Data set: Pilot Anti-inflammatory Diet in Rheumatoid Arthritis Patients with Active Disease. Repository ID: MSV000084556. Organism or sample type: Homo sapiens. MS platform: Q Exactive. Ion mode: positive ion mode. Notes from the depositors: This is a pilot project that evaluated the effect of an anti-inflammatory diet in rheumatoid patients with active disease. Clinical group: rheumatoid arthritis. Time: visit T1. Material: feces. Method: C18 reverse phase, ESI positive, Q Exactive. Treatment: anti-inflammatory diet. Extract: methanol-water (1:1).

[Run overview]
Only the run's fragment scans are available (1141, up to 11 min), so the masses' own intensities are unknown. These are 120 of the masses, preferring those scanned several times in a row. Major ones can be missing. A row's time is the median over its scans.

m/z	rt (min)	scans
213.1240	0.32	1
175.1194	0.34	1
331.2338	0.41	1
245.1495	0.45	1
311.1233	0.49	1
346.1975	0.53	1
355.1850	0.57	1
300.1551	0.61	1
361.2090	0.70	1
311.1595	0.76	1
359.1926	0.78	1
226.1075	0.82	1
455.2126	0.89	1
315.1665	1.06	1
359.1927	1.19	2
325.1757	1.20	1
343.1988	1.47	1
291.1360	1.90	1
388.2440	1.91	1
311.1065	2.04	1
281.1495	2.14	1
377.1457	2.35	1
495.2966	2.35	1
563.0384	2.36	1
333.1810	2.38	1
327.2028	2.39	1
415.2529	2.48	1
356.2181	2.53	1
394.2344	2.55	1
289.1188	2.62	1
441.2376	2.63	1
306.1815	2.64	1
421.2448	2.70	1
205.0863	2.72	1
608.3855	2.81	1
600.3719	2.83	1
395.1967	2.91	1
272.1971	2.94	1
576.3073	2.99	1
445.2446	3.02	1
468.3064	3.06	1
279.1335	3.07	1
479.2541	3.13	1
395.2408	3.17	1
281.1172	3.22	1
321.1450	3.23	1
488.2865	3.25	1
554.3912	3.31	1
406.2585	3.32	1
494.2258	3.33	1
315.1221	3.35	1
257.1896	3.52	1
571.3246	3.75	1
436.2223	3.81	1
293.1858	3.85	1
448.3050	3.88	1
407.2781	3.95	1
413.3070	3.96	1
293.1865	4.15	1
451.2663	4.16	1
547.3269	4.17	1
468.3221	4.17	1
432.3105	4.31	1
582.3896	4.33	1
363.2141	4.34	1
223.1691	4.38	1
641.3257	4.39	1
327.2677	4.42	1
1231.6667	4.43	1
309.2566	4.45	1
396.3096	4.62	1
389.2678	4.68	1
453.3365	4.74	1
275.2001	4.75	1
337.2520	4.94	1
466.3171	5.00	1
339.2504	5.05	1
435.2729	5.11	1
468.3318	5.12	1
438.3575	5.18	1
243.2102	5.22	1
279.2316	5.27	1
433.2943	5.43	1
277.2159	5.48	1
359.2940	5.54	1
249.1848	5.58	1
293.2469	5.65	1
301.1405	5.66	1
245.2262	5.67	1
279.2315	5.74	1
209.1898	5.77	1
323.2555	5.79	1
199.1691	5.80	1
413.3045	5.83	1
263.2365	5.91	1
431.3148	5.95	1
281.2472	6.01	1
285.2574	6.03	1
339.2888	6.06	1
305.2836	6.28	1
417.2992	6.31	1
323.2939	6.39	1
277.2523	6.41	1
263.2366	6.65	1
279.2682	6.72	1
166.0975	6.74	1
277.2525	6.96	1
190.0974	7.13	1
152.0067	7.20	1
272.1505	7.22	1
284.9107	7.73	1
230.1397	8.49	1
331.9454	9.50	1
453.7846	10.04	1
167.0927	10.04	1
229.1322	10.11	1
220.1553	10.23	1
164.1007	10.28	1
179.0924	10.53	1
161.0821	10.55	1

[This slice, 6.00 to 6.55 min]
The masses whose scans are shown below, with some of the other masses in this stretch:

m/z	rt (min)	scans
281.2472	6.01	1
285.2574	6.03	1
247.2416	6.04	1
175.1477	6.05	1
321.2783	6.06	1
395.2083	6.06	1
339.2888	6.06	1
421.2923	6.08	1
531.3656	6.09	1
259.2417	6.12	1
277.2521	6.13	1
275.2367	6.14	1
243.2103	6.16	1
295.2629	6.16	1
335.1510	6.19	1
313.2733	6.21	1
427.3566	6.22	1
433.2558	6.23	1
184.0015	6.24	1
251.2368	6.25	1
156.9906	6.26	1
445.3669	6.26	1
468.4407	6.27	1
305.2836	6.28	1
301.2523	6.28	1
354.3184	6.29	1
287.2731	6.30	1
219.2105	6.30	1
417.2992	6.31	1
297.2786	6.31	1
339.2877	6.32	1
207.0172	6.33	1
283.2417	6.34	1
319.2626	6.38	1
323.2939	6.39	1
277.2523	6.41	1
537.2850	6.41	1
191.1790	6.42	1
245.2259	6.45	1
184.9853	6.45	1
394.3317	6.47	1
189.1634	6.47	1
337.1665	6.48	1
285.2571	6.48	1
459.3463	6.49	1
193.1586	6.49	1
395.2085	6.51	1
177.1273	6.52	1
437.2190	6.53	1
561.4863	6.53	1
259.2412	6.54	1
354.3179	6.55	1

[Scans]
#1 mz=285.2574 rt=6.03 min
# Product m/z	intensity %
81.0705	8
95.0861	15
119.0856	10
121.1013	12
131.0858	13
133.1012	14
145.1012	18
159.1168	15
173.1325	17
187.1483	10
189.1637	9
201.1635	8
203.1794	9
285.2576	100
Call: Composition C21H33+; not identified further.
Annotated peaks:
285.2576 precursor
203.1794 C15H23+ (loss of C6H10)
201.1635 C15H21+ (loss of C6H12)
189.1637 C14H21+ (loss of C7H12)
187.1483 C14H19+ (loss of C7H14)
173.1325 C13H17+
159.1168 C12H15+
145.1012 C11H13+
133.1012 C10H13+
131.0858 C10H11+
121.1013 C9H13+
119.0856 C9H11+
95.0861 C7H11+
81.0705 C6H9+

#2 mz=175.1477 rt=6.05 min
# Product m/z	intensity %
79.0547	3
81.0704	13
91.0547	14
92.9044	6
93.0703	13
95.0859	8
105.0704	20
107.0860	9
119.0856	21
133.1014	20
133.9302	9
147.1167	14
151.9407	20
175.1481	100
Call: Composition C13H19+; not identified further.
Annotated peaks:
175.1481 precursor
147.1167 C11H15+ (loss of C2H4)
133.1014 C10H13+ (loss of C3H6)
119.0856 C9H11+ (loss of C4H8)
107.0860 C8H11+ (loss of C5H8)
105.0704 C8H9+ (loss of C5H10)
95.0859 C7H11+ (loss of C6H8)
93.0703 C7H9+ (loss of C6H10)
91.0547 C7H7+ (loss of C6H12)
81.0704 C6H9+ (loss of C7H10)
79.0547 C6H7+ (loss of C7H12)

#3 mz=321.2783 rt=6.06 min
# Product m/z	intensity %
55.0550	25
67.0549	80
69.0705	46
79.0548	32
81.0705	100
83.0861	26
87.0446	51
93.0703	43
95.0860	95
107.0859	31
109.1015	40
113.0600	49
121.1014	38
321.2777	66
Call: Composition C21H37O2+; not identified further.
Annotated peaks:
321.2777 precursor
121.1014 C9H13+
113.0600 C6H9O2+
109.1015 C8H13+
107.0859 C8H11+
95.0860 C7H11+
93.0703 C7H9+
87.0446 C4H7O2+
83.0861 C6H11+
81.0705 C6H9+
79.0548 C6H7+
69.0705 C5H9+
67.0549 C5H7+
55.0550 C4H7+

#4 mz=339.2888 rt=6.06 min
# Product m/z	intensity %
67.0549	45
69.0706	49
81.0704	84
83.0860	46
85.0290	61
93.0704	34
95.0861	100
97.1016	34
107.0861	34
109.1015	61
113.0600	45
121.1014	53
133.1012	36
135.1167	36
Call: Composition C21H39O3+; not identified further.
Annotated peaks:
135.1167 C10H15+
133.1012 C10H13+
121.1014 C9H13+
113.0600 C6H9O2+
109.1015 C8H13+
107.0861 C8H11+
97.1016 C7H13+
95.0861 C7H11+
93.0704 C7H9+
85.0290 C4H5O2+
83.0860 C6H11+
81.0704 C6H9+
69.0706 C5H9+
67.0549 C5H7+

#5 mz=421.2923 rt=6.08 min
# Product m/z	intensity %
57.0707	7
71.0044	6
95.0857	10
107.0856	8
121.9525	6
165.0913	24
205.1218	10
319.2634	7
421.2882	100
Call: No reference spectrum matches. Ranked ion formulas (unconfirmed): C23H42NaO5+, score 0.13. Fragments with one fitting formula: 107.0856 C8H11+, 95.0857 C7H11+, 57.0707 C4H9+.

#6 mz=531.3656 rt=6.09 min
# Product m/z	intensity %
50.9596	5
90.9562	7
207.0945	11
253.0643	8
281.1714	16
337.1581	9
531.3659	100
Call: Ion formula probably C30H52NaO6+.

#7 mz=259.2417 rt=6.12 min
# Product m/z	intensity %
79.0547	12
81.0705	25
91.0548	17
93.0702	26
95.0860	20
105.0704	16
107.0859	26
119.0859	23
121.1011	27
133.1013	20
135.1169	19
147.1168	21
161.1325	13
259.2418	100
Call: Composition C19H31+; not identified further.
Annotated peaks:
259.2418 precursor
161.1325 C12H17+ (loss of C7H14)
147.1168 C11H15+
135.1169 C10H15+
133.1013 C10H13+
121.1011 C9H13+
119.0859 C9H11+
107.0859 C8H11+
105.0704 C8H9+
95.0860 C7H11+
93.0702 C7H9+
91.0548 C7H7+
81.0705 C6H9+
79.0547 C6H7+

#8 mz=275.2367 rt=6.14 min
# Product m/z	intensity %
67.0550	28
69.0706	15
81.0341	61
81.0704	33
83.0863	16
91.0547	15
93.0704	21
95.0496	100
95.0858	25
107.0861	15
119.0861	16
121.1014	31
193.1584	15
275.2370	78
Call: Composition C19H31O+; not identified further.
Annotated peaks:
275.2370 precursor
193.1584 C13H21O+ (loss of C6H10)
121.1014 C9H13+
119.0861 C9H11+
107.0861 C8H11+
95.0858 C7H11+
95.0496 C6H7O+
93.0704 C7H9+
91.0547 C7H7+
83.0863 C6H11+
81.0704 C6H9+
81.0341 C5H5O+
69.0706 C5H9+
67.0550 C5H7+

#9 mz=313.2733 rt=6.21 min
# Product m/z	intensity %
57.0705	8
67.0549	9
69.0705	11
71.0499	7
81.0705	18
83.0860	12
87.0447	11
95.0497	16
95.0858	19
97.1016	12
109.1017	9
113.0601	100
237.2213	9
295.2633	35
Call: Composition C19H37O3+; not identified further.
Annotated peaks:
295.2633 C19H35O2+ (loss of H2O)
237.2213 C16H29O+ (loss of C3H8O2)
113.0601 C6H9O2+
109.1017 C8H13+
97.1016 C7H13+
95.0858 C7H11+
95.0497 C6H7O+
87.0447 C4H7O2+
83.0860 C6H11+
81.0705 C6H9+
71.0499 C4H7O+
69.0705 C5H9+
67.0549 C5H7+
57.0705 C4H9+

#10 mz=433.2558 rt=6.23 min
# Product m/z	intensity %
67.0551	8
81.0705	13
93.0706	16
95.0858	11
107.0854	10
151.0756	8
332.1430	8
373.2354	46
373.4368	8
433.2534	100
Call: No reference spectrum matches. Ranked ion formulas (unconfirmed): C23H38NaO6+, score 0.22. Losses from the precursor: C2H4O2 to 373.2354. Fragments with one fitting formula: 107.0854 C8H11+, 95.0858 C7H11+, 93.0706 C7H9+, 81.0705 C6H9+.

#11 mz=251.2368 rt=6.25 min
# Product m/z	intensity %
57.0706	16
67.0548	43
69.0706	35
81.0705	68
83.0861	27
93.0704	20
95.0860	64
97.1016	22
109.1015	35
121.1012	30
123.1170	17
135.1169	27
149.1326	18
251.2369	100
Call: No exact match. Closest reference: FA 18:1 ([M+H-H2O]+ 265.2526), shifted by -14.0157 (-CH2). (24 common, 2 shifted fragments) That gives C17H31O+.
Annotated peaks:
251.2369 precursor
149.1326 C11H17+
135.1169 C10H15+
123.1170 C9H15+
121.1012 C9H13+
109.1015 C8H13+
97.1016 C7H13+
95.0860 C7H11+
93.0704 C7H9+
83.0861 C6H11+
81.0705 C6H9+
69.0706 C5H9+
67.0548 C5H7+
57.0706 C4H9+

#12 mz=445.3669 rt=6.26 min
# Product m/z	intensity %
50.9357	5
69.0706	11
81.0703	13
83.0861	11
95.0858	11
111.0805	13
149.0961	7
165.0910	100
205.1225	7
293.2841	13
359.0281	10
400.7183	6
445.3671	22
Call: Composition C29H49O3+; not identified further. Class: Prenol lipids.
Annotated peaks:
445.3671 precursor
293.2841 C20H37O+
205.1225 C13H17O2+
165.0910 C10H13O2+
149.0961 C10H13O+
111.0805 C7H11O+
95.0858 C7H11+
83.0861 C6H11+
81.0703 C6H9+
69.0706 C5H9+

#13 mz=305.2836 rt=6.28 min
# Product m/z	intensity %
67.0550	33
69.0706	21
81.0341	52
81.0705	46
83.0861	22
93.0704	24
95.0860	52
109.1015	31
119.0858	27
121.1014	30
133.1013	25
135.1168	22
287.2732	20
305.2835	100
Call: Composition C21H37O+; not identified further.
Annotated peaks:
305.2835 precursor
287.2732 C21H35+ (loss of H2O)
135.1168 C10H15+
133.1013 C10H13+
121.1014 C9H13+
119.0858 C9H11+
109.1015 C8H13+
95.0860 C7H11+
93.0704 C7H9+
83.0861 C6H11+
81.0705 C6H9+
81.0341 C5H5O+
69.0706 C5H9+
67.0550 C5H7+

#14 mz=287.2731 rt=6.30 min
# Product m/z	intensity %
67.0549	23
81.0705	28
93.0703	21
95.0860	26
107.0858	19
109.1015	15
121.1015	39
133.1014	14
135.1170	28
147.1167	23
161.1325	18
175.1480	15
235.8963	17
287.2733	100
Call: Composition C21H35+; not identified further.
Annotated peaks:
287.2733 precursor
175.1480 C13H19+
161.1325 C12H17+
147.1167 C11H15+
135.1170 C10H15+
133.1014 C10H13+
121.1015 C9H13+
109.1015 C8H13+
107.0858 C8H11+
95.0860 C7H11+
93.0703 C7H9+
81.0705 C6H9+
67.0549 C5H7+

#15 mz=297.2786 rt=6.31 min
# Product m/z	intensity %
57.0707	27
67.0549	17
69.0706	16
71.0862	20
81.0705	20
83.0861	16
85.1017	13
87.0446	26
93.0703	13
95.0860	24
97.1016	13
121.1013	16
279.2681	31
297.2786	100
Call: Composition C19H37O2+; not identified further.
Annotated peaks:
297.2786 precursor
279.2681 C19H35O+ (loss of H2O)
121.1013 C9H13+
97.1016 C7H13+
95.0860 C7H11+
93.0703 C7H9+
87.0446 C4H7O2+
85.1017 C6H13+
83.0861 C6H11+
81.0705 C6H9+
71.0862 C5H11+
69.0706 C5H9+
67.0549 C5H7+
57.0707 C4H9+

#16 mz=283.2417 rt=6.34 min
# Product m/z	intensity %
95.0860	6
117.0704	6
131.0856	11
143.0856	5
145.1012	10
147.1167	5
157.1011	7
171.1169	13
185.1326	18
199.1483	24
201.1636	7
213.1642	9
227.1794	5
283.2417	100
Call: Composition C21H31+; not identified further.
Annotated peaks:
283.2417 precursor
227.1794 C17H23+ (loss of C4H8)
213.1642 C16H21+ (loss of C5H10)
201.1636 C15H21+ (loss of C6H10)
199.1483 C15H19+ (loss of C6H12)
185.1326 C14H17+ (loss of C7H14)
171.1169 C13H15+
157.1011 C12H13+
147.1167 C11H15+
145.1012 C11H13+
143.0856 C11H11+
131.0856 C10H11+
117.0704 C9H9+
95.0860 C7H11+

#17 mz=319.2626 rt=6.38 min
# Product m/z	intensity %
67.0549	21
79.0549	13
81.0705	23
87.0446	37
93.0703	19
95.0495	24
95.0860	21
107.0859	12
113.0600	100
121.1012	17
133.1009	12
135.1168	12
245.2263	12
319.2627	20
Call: Composition C21H35O2+; not identified further.
Annotated peaks:
319.2627 precursor
245.2263 C18H29+ (loss of C3H6O2)
135.1168 C10H15+
133.1009 C10H13+
121.1012 C9H13+
113.0600 C6H9O2+
107.0859 C8H11+
95.0860 C7H11+
95.0495 C6H7O+
93.0703 C7H9+
87.0446 C4H7O2+
81.0705 C6H9+
79.0549 C6H7+
67.0549 C5H7+

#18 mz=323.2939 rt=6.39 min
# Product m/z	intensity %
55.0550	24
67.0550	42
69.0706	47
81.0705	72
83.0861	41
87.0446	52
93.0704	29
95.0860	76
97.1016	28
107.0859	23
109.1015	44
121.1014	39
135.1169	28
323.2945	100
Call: Composition C21H39O2+; not identified further.
Annotated peaks:
323.2945 precursor
135.1169 C10H15+
121.1014 C9H13+
109.1015 C8H13+
107.0859 C8H11+
97.1016 C7H13+
95.0860 C7H11+
93.0704 C7H9+
87.0446 C4H7O2+
83.0861 C6H11+
81.0705 C6H9+
69.0706 C5H9+
67.0550 C5H7+
55.0550 C4H7+

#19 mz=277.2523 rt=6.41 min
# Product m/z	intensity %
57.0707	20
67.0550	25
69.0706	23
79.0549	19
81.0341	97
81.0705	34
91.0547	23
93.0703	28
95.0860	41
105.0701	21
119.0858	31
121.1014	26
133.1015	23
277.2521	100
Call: Composition C19H33O+; not identified further.
Annotated peaks:
277.2521 precursor
133.1015 C10H13+
121.1014 C9H13+
119.0858 C9H11+
105.0701 C8H9+
95.0860 C7H11+
93.0703 C7H9+
91.0547 C7H7+
81.0705 C6H9+
81.0341 C5H5O+
79.0549 C6H7+
69.0706 C5H9+
67.0550 C5H7+
57.0707 C4H9+

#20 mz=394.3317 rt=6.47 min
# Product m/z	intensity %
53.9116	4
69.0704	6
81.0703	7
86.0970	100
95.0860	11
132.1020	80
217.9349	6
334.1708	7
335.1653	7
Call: [M+H]+ of FA 18:2 amide of leucine, C24H43NO3; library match, given at the level the spectrum supports.
Annotated peaks:
132.1020 C6H14NO2+
95.0860 C7H11+
86.0970 C5H12N+
81.0703 C6H9+

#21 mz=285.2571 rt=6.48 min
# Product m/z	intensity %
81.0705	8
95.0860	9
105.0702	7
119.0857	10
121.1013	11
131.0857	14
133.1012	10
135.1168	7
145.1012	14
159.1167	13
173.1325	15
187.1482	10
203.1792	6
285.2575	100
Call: Composition C21H33+; not identified further.
Annotated peaks:
285.2575 precursor
203.1792 C15H23+ (loss of C6H10)
187.1482 C14H19+ (loss of C7H14)
173.1325 C13H17+
159.1167 C12H15+
145.1012 C11H13+
135.1168 C10H15+
133.1012 C10H13+
131.0857 C10H11+
121.1013 C9H13+
119.0857 C9H11+
105.0702 C8H9+
95.0860 C7H11+
81.0705 C6H9+

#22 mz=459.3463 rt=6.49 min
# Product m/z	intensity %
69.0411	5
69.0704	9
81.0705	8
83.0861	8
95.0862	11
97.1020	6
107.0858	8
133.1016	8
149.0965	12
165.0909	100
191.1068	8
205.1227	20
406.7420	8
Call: Composition C29H47O4+; not identified further.
Annotated peaks:
205.1227 C13H17O2+
191.1068 C12H15O2+
165.0909 C10H13O2+
149.0965 C10H13O+
133.1016 C10H13+
107.0858 C8H11+
97.1020 C7H13+
95.0862 C7H11+
83.0861 C6H11+
81.0705 C6H9+
69.0704 C5H9+

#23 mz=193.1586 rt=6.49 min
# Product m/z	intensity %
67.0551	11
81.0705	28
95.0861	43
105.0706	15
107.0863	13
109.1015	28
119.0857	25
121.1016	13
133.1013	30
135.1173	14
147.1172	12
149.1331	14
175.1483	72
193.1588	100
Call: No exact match. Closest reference: 12-Hydroxy lauric acid, O=C(O)CCCCCCCCCCCO ([M+H-2H2O]+ 181.1587), shifted by +12.0000 (+C). 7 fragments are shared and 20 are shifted. That gives C13H21O+.
Annotated peaks:
193.1588 precursor
175.1483 C13H19+ (loss of H2O)
149.1331 C11H17+ (loss of C2H4O)
147.1172 C11H15+ (loss of C2H6O)
135.1173 C10H15+ (loss of C3H6O)
133.1013 C10H13+ (loss of C3H8O)
121.1016 C9H13+ (loss of C4H8O)
119.0857 C9H11+ (loss of C4H10O)
109.1015 C8H13+ (loss of C5H8O)
107.0863 C8H11+ (loss of C5H10O)
105.0706 C8H9+ (loss of C5H12O)
95.0861 C7H11+ (loss of C6H10O)
81.0705 C6H9+
67.0551 C5H7+

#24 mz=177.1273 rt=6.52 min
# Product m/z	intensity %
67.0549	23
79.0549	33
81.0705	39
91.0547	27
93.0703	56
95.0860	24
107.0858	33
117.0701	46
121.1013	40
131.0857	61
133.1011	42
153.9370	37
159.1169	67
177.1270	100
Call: Composition C12H17O+; not identified further.
Annotated peaks:
177.1270 precursor
159.1169 C12H15+ (loss of H2O)
133.1011 C10H13+ (loss of C2H4O)
131.0857 C10H11+ (loss of C2H6O)
121.1013 C9H13+ (loss of C3H4O)
117.0701 C9H9+ (loss of C3H8O)
107.0858 C8H11+ (loss of C4H6O)
95.0860 C7H11+ (loss of C5H6O)
93.0703 C7H9+ (loss of C5H8O)
91.0547 C7H7+ (loss of C5H10O)
81.0705 C6H9+ (loss of C6H8O)
79.0549 C6H7+ (loss of C6H10O)
67.0549 C5H7+

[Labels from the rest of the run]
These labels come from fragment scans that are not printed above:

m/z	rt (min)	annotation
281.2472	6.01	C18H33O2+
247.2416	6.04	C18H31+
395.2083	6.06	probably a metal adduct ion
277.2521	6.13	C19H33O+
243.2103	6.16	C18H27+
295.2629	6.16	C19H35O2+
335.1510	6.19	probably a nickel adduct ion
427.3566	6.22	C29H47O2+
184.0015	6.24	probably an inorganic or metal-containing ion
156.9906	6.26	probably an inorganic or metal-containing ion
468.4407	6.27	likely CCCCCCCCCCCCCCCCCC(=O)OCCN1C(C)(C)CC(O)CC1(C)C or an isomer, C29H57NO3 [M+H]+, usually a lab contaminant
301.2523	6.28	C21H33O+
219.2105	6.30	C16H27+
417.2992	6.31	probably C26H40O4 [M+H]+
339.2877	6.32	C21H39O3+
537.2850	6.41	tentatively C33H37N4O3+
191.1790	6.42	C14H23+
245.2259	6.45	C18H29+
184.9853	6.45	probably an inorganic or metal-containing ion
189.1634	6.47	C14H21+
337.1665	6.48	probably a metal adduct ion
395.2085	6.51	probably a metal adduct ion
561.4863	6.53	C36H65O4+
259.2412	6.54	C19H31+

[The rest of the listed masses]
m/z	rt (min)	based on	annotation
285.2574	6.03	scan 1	C21H33+
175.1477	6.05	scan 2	C13H19+
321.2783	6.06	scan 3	C21H37O2+
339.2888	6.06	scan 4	C21H39O3+
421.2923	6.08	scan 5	unlabelled
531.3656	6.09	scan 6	tentatively C30H52NaO6+
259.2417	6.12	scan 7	C19H31+
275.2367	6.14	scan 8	C19H31O+
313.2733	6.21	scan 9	C19H37O3+
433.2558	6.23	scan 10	unlabelled
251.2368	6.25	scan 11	C17H31O+
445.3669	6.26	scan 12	C29H49O3+
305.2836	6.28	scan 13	C21H37O+
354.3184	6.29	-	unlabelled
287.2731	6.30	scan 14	C21H35+
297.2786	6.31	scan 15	C19H37O2+
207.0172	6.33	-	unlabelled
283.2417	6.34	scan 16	C21H31+
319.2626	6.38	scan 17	C21H35O2+
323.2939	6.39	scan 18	C21H39O2+
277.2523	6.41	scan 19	C19H33O+
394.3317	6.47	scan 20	putatively FA 18:2 amide of leucine, C24H43NO3 [M+H]+
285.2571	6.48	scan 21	C21H33+
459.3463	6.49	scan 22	C29H47O4+
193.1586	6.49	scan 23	C13H21O+
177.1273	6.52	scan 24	C12H17O+
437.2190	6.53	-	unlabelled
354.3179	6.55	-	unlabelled